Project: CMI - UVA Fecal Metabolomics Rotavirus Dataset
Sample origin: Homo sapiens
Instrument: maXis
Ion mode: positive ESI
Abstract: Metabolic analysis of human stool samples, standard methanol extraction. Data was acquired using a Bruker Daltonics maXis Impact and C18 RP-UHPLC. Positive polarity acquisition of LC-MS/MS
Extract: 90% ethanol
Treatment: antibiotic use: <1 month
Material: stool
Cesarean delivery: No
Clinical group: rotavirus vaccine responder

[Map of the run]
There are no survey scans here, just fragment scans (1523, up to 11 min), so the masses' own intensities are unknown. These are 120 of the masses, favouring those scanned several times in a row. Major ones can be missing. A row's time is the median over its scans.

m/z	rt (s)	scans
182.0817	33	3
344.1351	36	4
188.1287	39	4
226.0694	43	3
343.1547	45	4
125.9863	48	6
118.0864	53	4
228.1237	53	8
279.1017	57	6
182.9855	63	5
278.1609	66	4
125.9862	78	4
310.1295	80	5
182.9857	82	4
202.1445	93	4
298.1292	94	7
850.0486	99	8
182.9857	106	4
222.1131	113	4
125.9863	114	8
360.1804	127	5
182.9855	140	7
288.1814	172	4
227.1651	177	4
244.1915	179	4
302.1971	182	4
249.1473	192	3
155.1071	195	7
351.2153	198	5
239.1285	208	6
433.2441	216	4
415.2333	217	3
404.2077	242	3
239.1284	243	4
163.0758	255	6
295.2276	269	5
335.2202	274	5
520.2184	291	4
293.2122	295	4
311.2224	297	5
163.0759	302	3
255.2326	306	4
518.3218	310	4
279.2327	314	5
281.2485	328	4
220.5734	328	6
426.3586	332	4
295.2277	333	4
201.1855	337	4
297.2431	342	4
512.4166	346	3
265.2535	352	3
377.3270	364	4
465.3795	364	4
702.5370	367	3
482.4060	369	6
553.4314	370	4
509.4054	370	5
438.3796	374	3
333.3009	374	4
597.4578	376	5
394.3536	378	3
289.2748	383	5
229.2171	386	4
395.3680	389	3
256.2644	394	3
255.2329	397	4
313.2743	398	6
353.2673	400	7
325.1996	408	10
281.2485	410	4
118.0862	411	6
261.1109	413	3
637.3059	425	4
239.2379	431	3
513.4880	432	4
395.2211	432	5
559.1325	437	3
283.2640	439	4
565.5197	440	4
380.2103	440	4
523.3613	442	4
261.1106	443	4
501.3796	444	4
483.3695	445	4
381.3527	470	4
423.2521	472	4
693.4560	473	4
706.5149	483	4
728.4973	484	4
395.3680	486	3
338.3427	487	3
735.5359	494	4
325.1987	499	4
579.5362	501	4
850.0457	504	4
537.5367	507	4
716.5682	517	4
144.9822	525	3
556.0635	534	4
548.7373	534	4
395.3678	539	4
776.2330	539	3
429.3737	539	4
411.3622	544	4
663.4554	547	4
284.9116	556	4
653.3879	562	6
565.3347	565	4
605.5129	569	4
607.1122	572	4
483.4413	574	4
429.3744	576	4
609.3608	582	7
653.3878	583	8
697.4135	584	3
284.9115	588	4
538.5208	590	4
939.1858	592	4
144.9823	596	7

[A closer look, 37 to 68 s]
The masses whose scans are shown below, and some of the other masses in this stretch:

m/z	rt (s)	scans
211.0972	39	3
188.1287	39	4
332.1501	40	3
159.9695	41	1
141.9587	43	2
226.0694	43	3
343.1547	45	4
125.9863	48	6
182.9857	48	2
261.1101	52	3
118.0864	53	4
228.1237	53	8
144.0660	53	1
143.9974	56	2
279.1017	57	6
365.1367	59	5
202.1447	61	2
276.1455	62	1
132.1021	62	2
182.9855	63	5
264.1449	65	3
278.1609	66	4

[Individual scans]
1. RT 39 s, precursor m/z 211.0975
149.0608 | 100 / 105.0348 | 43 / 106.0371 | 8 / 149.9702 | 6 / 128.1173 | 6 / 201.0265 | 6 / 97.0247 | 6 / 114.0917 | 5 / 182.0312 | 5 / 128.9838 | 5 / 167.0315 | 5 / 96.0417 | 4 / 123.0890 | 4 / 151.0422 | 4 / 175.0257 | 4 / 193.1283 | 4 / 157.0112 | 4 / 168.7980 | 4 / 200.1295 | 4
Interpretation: The ion is C11H15O4+. A better scan would help confirm this.

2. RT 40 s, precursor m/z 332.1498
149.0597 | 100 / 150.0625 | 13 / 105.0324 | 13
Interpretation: The ion is C18H22NO5+. A better scan would help confirm this. Confidence 0.96.
Peak assignments:
  m/z 149.0597 C9H9O2+

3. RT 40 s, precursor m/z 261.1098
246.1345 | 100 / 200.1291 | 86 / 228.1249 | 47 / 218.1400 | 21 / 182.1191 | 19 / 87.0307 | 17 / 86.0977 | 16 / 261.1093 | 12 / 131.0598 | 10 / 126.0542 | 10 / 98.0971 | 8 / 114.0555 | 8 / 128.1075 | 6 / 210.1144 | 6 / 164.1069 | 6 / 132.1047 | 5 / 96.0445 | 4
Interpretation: Low-mass fragments fit 131.0598 C8H7N2+, 128.1075 C7H14NO+, 114.0555 C5H8NO2+, 98.0971 C6H12N+.

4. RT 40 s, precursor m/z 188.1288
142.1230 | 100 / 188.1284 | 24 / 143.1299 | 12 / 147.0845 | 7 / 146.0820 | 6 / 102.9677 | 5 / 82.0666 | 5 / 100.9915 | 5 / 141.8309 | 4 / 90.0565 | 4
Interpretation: Ion C9H18NO3+, likely [M+H]+ of C9H17NO3; structure open. Confidence 0.91. Likely class: Carboxylic acids and derivatives. A better scan would help confirm this.
Ranked candidates for C9H17NO3 [M+H]+:
  1-butyl-4-hydroxypyrrolidine-2-carboxylic acid, CCCCN1CC(O)CC1C(=O)O (7%)
  4-methyl-2-(2-oxopropylamino)pentanoic acid, CC(=O)CNC(CC(C)C)C(=O)O (7%)
  4-hydroxy-1-(2-methylpropyl)pyrrolidine-2-carboxylic acid, CC(C)CN1CC(O)CC1C(=O)O (5%)
  none of these (81%)
Peak assignments:
  m/z 142.1230 C8H16NO+
  m/z 146.0820 C6H12NO3+
  m/z 188.1284 C9H18NO3+ (precursor)

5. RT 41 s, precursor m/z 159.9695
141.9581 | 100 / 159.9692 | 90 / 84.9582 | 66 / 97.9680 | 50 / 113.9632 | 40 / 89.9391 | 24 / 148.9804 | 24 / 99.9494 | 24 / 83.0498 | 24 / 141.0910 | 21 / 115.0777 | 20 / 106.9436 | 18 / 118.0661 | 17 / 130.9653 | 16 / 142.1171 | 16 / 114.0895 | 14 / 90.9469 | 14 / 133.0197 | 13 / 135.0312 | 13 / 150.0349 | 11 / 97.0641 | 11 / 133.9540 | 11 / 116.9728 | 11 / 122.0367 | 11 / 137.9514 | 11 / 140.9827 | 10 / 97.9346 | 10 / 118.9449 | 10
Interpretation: Best ion formula, uncertain: C4H2NO4S+. A better scan would help confirm this. Some main peaks are unassigned, so the spectrum may be mixed.

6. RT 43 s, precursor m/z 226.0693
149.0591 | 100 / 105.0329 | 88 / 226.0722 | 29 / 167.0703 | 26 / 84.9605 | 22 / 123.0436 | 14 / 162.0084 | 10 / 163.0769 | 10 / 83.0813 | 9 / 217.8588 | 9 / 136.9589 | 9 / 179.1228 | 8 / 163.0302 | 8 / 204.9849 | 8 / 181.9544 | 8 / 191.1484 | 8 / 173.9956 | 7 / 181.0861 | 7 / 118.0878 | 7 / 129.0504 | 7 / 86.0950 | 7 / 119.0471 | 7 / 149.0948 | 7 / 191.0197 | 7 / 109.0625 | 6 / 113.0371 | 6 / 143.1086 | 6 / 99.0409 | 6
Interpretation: Best ion formula, uncertain: C8H13NNaO5+. This ion alone may not settle the call. Some main peaks are unassigned, so the spectrum may be mixed.

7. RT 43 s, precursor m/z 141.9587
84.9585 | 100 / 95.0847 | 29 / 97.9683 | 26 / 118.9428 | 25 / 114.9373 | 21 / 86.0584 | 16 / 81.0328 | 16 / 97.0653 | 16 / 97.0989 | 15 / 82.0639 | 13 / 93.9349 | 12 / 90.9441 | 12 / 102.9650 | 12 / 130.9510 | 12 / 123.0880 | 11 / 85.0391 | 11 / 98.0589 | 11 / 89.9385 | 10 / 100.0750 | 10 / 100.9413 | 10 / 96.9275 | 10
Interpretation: Precursor loses CO2 to 97.9683.

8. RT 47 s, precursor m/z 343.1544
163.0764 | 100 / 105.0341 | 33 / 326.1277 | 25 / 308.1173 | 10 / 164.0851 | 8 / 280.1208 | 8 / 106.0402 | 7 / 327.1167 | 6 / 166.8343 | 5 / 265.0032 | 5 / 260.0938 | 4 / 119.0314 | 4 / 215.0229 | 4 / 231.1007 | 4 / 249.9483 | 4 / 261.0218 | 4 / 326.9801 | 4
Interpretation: [M+H]+ of C20H22O5; probably Di(propylene glycol) dibenzoate, CC(COCC(C)OC(=O)c1ccccc1)OC(=O)c1ccccc1 or a near isomer. Confidence 0.75. Likely class: Benzene and substituted derivatives.
Ranked candidates for C20H22O5 [M+H]+:
  Di(propylene glycol) dibenzoate, CC(COCC(C)OC(=O)c1ccccc1)OC(=O)c1ccccc1 (43%)
  2-(2-benzoyloxypropoxy)propyl benzoate, CC(COC(=O)c1ccccc1)OCC(C)OC(=O)c1ccccc1 (6%)
  3-(3-benzoyloxypropoxy)propyl benzoate, O=C(OCCCOCCCOC(=O)c1ccccc1)c1ccccc1 (5%)
  none of these (46%)
Peak assignments:
  m/z 105.0341 C7H5O+
  m/z 163.0764 C10H11O2+
  m/z 231.1007 C14H15O3+

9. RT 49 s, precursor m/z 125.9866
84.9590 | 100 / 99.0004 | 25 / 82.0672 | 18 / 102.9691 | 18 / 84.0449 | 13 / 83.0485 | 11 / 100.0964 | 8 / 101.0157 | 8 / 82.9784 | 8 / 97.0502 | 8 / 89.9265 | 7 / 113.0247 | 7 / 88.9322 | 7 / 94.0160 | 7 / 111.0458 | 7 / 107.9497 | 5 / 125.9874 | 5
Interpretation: Reads as inorganic or metal-containing ion. A better scan would help confirm this. Confidence 0.78.

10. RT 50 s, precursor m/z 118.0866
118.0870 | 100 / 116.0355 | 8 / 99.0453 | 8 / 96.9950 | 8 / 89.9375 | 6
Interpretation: The ion is C5H12NO2+.

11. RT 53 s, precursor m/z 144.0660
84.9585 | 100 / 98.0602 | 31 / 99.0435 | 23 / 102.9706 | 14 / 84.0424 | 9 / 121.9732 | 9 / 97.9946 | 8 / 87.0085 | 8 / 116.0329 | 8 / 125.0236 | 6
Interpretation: The ion is C6H10NO3+. Some main peaks are unassigned, so the spectrum may be mixed.

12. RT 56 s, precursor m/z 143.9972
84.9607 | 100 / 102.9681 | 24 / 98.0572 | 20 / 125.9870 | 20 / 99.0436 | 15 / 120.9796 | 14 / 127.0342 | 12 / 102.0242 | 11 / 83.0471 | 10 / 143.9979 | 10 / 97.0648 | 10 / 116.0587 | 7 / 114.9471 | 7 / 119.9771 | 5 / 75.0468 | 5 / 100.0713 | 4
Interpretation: Reads as inorganic or metal-containing ion. Confidence 0.80.

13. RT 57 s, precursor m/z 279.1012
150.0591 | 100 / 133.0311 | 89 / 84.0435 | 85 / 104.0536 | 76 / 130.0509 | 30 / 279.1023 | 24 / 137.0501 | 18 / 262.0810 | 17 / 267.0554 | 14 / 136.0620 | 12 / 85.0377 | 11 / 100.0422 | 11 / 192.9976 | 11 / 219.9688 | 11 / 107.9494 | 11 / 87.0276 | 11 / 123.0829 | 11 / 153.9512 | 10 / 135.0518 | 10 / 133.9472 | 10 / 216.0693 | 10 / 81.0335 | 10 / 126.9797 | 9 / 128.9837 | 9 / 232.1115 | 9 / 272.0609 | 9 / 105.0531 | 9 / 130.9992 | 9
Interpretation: Likely gamma-Glutamylmethionine, CSCCC(NC(=O)CCC(N)C(=O)O)C(=O)O (C10H18N2O5S, [M+H]+). Confidence 0.79. Likely class: Carboxylic acids and derivatives.
Ranked candidates for C10H18N2O5S [M+H]+:
  gamma-Glutamylmethionine, CSCCC(NC(=O)CCC(N)C(=O)O)C(=O)O (79%)
  none of these (21%)
Peak assignments:
  m/z 81.0335 C5H5O+
  m/z 84.0435 C4H6NO+
  m/z 104.0536 C4H10NS+
  m/z 130.0509 C5H8NO3+ (piece *C(=O)CCC(N)C(=O)O)
  m/z 133.0311 C5H9O2S+ (piece *C(CCSC)C(=O)O)
  m/z 150.0591 C5H12NO2S+ (piece *NC(CCSC)C(=O)O)
  m/z 216.0693 C9H14NO3S+
  m/z 279.1023 C10H19N2O5S+ (precursor)

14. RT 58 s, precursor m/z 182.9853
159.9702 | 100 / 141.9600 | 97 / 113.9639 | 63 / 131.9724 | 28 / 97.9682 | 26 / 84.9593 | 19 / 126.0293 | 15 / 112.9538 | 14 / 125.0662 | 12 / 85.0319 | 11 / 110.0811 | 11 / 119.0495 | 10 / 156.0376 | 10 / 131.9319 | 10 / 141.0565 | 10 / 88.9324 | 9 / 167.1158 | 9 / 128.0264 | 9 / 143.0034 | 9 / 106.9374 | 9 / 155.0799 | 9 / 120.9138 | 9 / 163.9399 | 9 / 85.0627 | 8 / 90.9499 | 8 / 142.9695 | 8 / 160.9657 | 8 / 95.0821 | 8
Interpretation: Reads as inorganic or metal-containing ion. A better scan would help confirm this. Confidence 0.78.

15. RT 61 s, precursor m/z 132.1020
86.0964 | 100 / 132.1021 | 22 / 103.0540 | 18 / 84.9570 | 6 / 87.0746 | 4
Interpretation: [M+H]+ of C6H13NO2; a weak lead is Leucine, CC(C)CC(N)C(=O)O or something close to it. Confidence 0.60. Likely class: Carboxylic acids and derivatives.
Peak assignments:
  m/z 86.0964 C5H12N+
  m/z 132.1021 C6H14NO2+ (precursor)

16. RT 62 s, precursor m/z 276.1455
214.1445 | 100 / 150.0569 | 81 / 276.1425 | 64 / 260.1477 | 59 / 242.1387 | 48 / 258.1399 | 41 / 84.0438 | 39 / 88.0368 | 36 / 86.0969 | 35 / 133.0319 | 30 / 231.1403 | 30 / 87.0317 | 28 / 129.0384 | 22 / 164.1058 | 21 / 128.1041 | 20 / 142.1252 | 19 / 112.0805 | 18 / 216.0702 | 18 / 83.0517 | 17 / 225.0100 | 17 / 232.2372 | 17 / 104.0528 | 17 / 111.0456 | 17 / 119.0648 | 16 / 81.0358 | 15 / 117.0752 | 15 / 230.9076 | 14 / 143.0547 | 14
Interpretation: Low-mass fragments fit 86.0969 C5H12N+, 84.0438 C4H6NO+.

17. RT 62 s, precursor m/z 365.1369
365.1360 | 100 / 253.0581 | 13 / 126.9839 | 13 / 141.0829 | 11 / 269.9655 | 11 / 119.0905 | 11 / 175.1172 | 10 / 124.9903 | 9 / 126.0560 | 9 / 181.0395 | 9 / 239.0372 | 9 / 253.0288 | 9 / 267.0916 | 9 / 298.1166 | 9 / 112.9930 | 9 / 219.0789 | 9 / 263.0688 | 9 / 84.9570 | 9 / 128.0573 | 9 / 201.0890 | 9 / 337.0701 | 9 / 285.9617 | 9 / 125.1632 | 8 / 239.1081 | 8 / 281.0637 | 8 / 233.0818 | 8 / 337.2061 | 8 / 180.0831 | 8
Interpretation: Best ion formula, uncertain: C20H22NaO5+. A better scan would help confirm this.

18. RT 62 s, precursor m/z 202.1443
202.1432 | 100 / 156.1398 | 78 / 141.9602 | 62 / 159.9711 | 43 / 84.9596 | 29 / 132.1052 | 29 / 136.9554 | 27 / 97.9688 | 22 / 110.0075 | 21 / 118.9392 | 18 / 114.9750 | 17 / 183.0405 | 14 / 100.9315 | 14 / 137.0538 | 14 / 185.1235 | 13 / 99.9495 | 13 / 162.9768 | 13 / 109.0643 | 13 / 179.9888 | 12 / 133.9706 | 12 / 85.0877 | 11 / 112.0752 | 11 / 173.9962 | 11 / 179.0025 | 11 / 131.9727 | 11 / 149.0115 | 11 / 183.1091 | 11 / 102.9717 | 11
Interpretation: Best ion formula, uncertain: C10H20NO3+. Some main peaks are unassigned, so the spectrum may be mixed.

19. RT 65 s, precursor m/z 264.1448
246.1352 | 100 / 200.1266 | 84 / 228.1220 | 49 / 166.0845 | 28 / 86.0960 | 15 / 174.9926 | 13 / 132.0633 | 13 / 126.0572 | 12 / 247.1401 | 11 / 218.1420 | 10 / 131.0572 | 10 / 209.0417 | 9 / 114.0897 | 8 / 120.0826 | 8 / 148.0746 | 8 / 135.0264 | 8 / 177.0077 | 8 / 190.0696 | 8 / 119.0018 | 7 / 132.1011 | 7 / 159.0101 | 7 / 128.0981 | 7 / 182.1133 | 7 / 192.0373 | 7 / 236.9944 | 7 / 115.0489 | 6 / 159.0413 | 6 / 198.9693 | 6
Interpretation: Best ion formula, uncertain: C11H22NO6+.

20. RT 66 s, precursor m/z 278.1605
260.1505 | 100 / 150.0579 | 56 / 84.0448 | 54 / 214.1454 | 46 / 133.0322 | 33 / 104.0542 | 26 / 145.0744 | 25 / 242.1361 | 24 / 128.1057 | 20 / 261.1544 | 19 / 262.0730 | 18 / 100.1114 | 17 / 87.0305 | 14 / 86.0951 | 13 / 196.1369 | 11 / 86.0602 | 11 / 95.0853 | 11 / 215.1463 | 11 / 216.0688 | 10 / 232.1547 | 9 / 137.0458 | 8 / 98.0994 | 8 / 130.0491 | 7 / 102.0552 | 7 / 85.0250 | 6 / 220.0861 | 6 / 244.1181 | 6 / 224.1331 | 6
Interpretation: The ion is C12H24NO6+. A better scan would help confirm this.

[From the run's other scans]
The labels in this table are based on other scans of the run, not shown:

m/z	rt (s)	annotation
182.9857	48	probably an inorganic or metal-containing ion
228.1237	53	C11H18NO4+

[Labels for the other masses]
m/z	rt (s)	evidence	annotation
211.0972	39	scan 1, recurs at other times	probably C11H15O4+ (perhaps background, or a peak's tail)
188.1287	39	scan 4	probably C9H17NO3 [M+H]+
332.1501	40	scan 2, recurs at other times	probably C18H22NO5+ (perhaps background, or a peak's tail)
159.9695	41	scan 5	tentatively C4H2NO4S+ (the spectrum may be mixed)
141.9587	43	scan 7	not assigned
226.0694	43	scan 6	tentatively C8H13NNaO5+ (the spectrum may be mixed)
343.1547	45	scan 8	likely Di(propylene glycol) dibenzoate or an isomer, C20H22O5 [M+H]+, usually a lab contaminant
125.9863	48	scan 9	probably an inorganic or metal-containing ion
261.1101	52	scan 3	not assigned
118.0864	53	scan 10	probably C5H12NO2+
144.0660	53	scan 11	probably C6H10NO3+ (the spectrum may be mixed)
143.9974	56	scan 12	probably an inorganic or metal-containing ion
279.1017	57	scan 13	likely gamma-Glutamylmethionine, C10H18N2O5S [M+H]+
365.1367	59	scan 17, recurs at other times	tentatively C20H22NaO5+ (perhaps background, or a peak's tail)
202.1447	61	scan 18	tentatively C10H20NO3+ (the spectrum may be mixed)
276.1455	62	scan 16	not assigned
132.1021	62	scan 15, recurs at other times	tentatively Leucine or an isomer, C6H13NO2 [M+H]+ (perhaps background, or a peak's tail)
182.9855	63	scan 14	probably an inorganic or metal-containing ion
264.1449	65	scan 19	tentatively C11H22NO6+
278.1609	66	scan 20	probably C12H24NO6+